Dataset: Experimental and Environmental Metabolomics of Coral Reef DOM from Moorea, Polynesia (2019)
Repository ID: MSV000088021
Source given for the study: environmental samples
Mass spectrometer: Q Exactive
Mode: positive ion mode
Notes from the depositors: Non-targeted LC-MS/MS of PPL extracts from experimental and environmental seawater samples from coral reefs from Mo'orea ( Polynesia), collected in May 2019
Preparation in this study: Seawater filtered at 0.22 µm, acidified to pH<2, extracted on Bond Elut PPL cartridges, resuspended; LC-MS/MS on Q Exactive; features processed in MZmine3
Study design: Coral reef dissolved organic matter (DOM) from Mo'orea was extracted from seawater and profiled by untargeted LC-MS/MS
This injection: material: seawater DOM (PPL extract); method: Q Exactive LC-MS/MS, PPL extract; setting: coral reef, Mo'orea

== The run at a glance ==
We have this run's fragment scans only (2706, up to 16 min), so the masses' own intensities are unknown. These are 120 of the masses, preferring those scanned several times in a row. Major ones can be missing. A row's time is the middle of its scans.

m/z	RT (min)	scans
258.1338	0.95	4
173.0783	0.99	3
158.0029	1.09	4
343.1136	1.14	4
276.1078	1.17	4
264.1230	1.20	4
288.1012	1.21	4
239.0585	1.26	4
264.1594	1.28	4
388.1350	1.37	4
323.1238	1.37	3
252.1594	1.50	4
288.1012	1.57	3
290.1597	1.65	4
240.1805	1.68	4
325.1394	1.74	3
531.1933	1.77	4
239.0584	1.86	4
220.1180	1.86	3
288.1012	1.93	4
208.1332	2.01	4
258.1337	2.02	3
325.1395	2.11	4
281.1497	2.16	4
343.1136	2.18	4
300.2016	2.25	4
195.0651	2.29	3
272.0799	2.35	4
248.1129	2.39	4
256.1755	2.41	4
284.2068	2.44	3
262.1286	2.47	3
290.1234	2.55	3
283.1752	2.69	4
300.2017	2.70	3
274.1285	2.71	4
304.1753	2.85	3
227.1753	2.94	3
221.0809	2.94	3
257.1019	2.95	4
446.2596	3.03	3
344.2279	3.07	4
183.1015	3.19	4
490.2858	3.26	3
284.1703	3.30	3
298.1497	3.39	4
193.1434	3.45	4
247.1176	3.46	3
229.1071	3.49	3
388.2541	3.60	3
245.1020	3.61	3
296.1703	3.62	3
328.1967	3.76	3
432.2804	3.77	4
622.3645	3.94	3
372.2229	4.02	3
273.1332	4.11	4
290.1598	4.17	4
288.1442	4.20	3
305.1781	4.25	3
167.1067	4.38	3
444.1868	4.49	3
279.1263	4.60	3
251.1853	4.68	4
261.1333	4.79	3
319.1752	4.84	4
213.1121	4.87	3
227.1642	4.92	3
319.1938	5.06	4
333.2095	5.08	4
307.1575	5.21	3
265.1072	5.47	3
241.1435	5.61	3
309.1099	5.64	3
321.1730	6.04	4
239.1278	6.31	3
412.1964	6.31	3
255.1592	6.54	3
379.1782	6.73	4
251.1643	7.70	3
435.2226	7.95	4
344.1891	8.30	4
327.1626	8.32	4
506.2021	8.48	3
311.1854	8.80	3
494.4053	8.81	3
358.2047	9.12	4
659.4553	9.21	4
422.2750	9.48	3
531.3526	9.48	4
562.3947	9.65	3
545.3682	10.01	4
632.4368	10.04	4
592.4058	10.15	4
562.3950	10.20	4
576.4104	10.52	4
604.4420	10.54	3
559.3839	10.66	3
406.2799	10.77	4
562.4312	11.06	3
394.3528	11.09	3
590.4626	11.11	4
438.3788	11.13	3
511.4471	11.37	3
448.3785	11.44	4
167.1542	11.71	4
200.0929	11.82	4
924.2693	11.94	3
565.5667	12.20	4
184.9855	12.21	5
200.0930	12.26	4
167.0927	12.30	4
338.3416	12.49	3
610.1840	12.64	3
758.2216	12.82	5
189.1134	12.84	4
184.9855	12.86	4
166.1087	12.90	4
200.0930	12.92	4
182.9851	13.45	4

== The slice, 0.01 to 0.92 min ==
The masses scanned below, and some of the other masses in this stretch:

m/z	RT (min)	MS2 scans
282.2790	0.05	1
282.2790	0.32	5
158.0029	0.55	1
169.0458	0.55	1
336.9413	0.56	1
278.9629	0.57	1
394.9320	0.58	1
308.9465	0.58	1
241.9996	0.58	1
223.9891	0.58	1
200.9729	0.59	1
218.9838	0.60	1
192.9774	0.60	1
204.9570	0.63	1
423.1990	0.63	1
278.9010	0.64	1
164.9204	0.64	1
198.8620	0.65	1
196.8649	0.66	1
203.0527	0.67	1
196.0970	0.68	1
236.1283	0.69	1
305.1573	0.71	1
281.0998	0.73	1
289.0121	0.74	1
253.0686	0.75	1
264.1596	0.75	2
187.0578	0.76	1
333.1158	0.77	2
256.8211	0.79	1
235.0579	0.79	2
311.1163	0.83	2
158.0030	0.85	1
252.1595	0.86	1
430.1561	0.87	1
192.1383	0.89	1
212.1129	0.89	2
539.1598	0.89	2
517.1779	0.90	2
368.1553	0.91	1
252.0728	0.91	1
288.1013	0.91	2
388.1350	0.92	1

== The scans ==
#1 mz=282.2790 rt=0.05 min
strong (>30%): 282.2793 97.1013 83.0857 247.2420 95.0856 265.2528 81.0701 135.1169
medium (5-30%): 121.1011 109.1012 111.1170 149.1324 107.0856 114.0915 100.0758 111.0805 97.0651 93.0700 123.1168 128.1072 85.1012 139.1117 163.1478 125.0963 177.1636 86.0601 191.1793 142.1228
A weak lead: FA 18:1 amide, C18H35NO, [M+H]+.
Peak assignments:
  81.0701 = C6H9+
  83.0857 = C6H11+
  85.1012 = C6H13+
  86.0601 = C4H8NO+
  93.0700 = C7H9+
  95.0856 = C7H11+
  97.0651 = C6H9O+
  97.1013 = C7H13+
  100.0758 = C5H10NO+
  107.0856 = C8H11+
  109.1012 = C8H13+
  111.0805 = C7H11O+
  111.1170 = C8H15+
  114.0915 = C6H12NO+
  123.1168 = C9H15+
  125.0963 = C8H13O+
  128.1072 = C7H14NO+
  135.1169 = C10H15+
  139.1117 = C9H15O+
  142.1228 = C8H16NO+
  149.1324 = C11H17+
  247.2420 = C18H31+ loss of H2O + NH3
  265.2528 = C18H33O+ loss of NH3
  282.2793 = C18H36NO+ (precursor)

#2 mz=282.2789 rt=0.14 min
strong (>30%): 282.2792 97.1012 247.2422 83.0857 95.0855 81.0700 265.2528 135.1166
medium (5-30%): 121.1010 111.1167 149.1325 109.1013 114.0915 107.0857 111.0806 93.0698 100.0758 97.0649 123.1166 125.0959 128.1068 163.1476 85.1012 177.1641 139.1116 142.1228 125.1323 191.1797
A weak lead: FA 18:1 amide, C18H35NO, [M+H]+.
Peak assignments:
  81.0700 = C6H9+
  83.0857 = C6H11+
  85.1012 = C6H13+
  93.0698 = C7H9+
  95.0855 = C7H11+
  97.0649 = C6H9O+
  97.1012 = C7H13+
  100.0758 = C5H10NO+
  107.0857 = C8H11+
  109.1013 = C8H13+
  111.0806 = C7H11O+
  111.1167 = C8H15+
  114.0915 = C6H12NO+
  123.1166 = C9H15+
  125.0959 = C8H13O+
  125.1323 = C9H17+
  128.1068 = C7H14NO+
  135.1166 = C10H15+
  139.1116 = C9H15O+
  142.1228 = C8H16NO+
  149.1325 = C11H17+
  247.2422 = C18H31+ loss of H2O + NH3
  265.2528 = C18H33O+ loss of NH3
  282.2792 = C18H36NO+ (precursor)

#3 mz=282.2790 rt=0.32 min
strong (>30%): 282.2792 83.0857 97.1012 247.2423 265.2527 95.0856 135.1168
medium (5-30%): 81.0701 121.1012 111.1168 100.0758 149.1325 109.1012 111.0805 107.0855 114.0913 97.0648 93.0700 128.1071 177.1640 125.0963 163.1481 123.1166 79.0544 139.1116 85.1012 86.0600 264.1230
A weak lead: FA 18:1 amide, C18H35NO, [M+H]+.
Peak assignments:
  79.0544 = C6H7+
  81.0701 = C6H9+
  83.0857 = C6H11+
  85.1012 = C6H13+
  86.0600 = C4H8NO+
  93.0700 = C7H9+
  95.0856 = C7H11+
  97.0648 = C6H9O+
  97.1012 = C7H13+
  100.0758 = C5H10NO+
  107.0855 = C8H11+
  109.1012 = C8H13+
  111.0805 = C7H11O+
  111.1168 = C8H15+
  114.0913 = C6H12NO+
  123.1166 = C9H15+
  125.0963 = C8H13O+
  128.1071 = C7H14NO+
  135.1168 = C10H15+
  139.1116 = C9H15O+
  149.1325 = C11H17+
  247.2423 = C18H31+ loss of H2O + NH3
  265.2527 = C18H33O+ loss of NH3
  282.2792 = C18H36NO+ (precursor)

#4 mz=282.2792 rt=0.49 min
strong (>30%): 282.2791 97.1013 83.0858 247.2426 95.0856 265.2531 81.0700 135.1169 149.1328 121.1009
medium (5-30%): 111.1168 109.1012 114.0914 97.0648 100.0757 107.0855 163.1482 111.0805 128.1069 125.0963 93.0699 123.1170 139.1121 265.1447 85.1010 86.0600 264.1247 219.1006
A weak lead: FA 18:1 amide, C18H35NO, [M+H]+.
Peak assignments:
  81.0700 = C6H9+
  83.0858 = C6H11+
  85.1010 = C6H13+
  86.0600 = C4H8NO+
  93.0699 = C7H9+
  95.0856 = C7H11+
  97.0648 = C6H9O+
  97.1013 = C7H13+
  100.0757 = C5H10NO+
  107.0855 = C8H11+
  109.1012 = C8H13+
  111.0805 = C7H11O+
  111.1168 = C8H15+
  114.0914 = C6H12NO+
  123.1170 = C9H15+
  125.0963 = C8H13O+
  128.1069 = C7H14NO+
  135.1169 = C10H15+
  139.1121 = C9H15O+
  149.1328 = C11H17+
  247.2426 = C18H31+ loss of H2O + NH3
  265.2531 = C18H33O+ loss of NH3
  282.2791 = C18H36NO+ (precursor)

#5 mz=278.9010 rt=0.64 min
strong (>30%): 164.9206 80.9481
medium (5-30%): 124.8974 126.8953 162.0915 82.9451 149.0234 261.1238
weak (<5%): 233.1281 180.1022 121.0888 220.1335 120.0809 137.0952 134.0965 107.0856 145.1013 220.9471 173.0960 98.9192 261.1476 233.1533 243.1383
Reads as inorganic or metal-containing ion.

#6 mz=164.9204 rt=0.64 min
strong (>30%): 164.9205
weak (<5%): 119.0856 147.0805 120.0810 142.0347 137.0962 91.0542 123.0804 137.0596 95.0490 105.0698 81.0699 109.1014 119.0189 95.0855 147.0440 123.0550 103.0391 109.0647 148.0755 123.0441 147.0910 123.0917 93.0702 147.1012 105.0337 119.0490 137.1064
Unknown.

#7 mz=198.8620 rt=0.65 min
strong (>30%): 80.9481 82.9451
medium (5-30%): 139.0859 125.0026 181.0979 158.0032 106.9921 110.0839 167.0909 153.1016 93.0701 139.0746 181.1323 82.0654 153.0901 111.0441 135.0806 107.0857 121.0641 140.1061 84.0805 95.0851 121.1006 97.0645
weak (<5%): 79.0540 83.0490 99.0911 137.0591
Reads as inorganic or metal-containing ion. This scan alone may not settle the call.

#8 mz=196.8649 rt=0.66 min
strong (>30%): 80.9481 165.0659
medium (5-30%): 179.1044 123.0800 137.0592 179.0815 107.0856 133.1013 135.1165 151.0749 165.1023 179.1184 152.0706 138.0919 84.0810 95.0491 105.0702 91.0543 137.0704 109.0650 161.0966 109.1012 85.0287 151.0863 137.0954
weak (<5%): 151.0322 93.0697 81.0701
No confident match or formula.

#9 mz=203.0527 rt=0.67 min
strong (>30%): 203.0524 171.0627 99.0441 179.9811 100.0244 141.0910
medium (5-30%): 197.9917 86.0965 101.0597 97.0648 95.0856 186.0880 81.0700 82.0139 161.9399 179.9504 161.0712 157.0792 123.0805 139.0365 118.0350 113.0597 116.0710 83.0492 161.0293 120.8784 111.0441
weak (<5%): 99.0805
Small ions: 101.0597 C5H9O2+.

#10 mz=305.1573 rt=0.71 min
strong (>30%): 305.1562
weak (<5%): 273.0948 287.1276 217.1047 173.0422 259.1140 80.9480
Tentative composition C12H26NaO7+. This ion alone may not settle the call.

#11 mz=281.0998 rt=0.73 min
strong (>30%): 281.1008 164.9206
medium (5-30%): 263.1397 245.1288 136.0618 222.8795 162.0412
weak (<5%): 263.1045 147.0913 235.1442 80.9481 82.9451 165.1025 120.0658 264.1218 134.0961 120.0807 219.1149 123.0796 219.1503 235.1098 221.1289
Composition C12H18NaO6+; not identified further. This ion alone may not settle the call.

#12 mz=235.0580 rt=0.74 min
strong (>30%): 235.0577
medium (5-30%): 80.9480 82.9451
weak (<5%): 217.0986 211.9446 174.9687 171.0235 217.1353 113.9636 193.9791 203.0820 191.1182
Composition C10H12NaO5+; not identified further. This ion alone may not settle the call.

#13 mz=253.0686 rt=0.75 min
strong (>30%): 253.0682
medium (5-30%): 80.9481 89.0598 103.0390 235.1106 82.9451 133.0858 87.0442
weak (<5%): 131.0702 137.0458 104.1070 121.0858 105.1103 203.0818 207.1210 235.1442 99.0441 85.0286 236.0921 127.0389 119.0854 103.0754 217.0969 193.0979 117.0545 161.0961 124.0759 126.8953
Small ions: 137.0458 C5H5N4O+, 133.0858 C6H13O3+, 131.0702 C6H11O3+, 127.0389 C6H7O3+, 119.0854 C9H11+, 117.0545 C5H9O3+, 104.1070 C5H14NO+, 103.0754 C5H11O2+, 103.0390 C4H7O3+, 99.0441 C5H7O2+, 89.0598 C4H9O2+, 87.0442 C4H7O2+, 85.0286 C4H5O2+. Possible markers: 133.0858 (polyethylene glycol unit), 104.1070 (choline), 89.0598 (polyethylene glycol unit).

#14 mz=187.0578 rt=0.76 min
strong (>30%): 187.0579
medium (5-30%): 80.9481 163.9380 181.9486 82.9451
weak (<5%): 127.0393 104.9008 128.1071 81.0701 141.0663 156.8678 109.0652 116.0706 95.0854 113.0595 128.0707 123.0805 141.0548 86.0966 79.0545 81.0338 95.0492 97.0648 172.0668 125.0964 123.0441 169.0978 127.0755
Tentative composition C6H12NaO5+. This scan alone may not settle the call.

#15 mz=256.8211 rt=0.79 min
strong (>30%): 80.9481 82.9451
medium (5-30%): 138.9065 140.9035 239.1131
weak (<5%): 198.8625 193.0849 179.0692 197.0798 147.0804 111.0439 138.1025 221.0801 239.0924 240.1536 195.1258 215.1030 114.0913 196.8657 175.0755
Reads as inorganic or metal-containing ion.

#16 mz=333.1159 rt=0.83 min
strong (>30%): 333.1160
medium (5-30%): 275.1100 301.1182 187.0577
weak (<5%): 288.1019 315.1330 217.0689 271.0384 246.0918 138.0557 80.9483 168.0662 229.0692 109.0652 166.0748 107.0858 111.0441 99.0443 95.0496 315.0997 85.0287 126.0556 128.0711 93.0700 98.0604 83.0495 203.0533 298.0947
Losses from the precursor: C6H10O4 to 187.0577. Small ions: 128.0711 C6H10NO2+, 111.0441 C6H7O2+, 109.0652 C7H9O+, 107.0858 C8H11+, 99.0443 C5H7O2+, 98.0604 C5H8NO+, 95.0496 C6H7O+, 93.0700 C7H9+, 85.0287 C4H5O2+, 83.0495 C5H7O+.

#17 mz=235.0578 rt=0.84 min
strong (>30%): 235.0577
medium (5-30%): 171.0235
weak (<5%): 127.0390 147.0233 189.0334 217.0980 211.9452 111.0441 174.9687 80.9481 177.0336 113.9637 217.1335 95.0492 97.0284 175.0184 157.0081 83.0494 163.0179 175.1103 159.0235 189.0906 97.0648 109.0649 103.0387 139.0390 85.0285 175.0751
Composition C10H12NaO5+; not identified further. This ion alone may not settle the call.

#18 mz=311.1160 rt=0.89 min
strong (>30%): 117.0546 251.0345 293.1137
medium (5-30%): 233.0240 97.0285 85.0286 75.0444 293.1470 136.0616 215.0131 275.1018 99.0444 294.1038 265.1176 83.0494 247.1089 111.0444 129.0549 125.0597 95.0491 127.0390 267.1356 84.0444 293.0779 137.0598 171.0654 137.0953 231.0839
Small ions: 137.0598 C8H9O2+, 129.0549 C6H9O3+, 127.0390 C6H7O3+, 125.0597 C7H9O2+, 117.0546 C5H9O3+, 111.0444 C6H7O2+, 99.0444 C5H7O2+, 97.0285 C5H5O2+, 95.0491 C6H7O+, 85.0286 C4H5O2+, 84.0444 C4H6NO+, 83.0494 C5H7O+, 75.0444 C3H7O2+.

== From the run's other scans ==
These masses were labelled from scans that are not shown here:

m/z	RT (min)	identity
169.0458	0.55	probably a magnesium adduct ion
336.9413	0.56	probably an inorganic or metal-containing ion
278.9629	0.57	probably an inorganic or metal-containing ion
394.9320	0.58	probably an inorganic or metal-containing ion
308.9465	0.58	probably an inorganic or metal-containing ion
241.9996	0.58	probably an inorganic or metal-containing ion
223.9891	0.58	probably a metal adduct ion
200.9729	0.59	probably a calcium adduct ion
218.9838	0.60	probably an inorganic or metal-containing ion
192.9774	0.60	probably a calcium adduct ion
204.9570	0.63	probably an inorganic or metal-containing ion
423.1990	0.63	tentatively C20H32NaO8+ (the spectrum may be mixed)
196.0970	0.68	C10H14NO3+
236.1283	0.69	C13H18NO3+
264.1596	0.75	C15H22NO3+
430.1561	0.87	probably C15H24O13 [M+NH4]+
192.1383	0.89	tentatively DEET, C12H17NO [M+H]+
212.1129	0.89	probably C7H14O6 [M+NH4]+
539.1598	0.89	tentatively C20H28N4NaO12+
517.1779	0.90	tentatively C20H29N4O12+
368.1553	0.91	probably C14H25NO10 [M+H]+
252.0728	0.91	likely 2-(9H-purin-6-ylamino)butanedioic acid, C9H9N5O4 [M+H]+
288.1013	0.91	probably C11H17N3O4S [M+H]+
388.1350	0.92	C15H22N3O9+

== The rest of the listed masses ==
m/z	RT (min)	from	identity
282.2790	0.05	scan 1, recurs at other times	tentatively FA 18:1 amide, C18H35NO [M+H]+, usually a lab contaminant (perhaps background, or a peak's tail)
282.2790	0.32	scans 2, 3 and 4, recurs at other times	tentatively FA 18:1 amide, C18H35NO [M+H]+, usually a lab contaminant (perhaps background, or a peak's tail)
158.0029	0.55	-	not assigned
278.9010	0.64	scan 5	probably an inorganic or metal-containing ion
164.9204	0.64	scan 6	not assigned
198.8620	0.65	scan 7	probably an inorganic or metal-containing ion
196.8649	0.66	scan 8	not assigned
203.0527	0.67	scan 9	not assigned
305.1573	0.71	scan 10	tentatively C12H26NaO7+
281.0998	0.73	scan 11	probably C12H18NaO6+
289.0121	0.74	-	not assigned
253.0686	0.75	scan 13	not assigned
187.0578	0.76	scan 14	tentatively C6H12NaO5+
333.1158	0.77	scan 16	not assigned
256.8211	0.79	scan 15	probably an inorganic or metal-containing ion
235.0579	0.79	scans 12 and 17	probably C10H12NaO5+
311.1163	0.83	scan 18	not assigned
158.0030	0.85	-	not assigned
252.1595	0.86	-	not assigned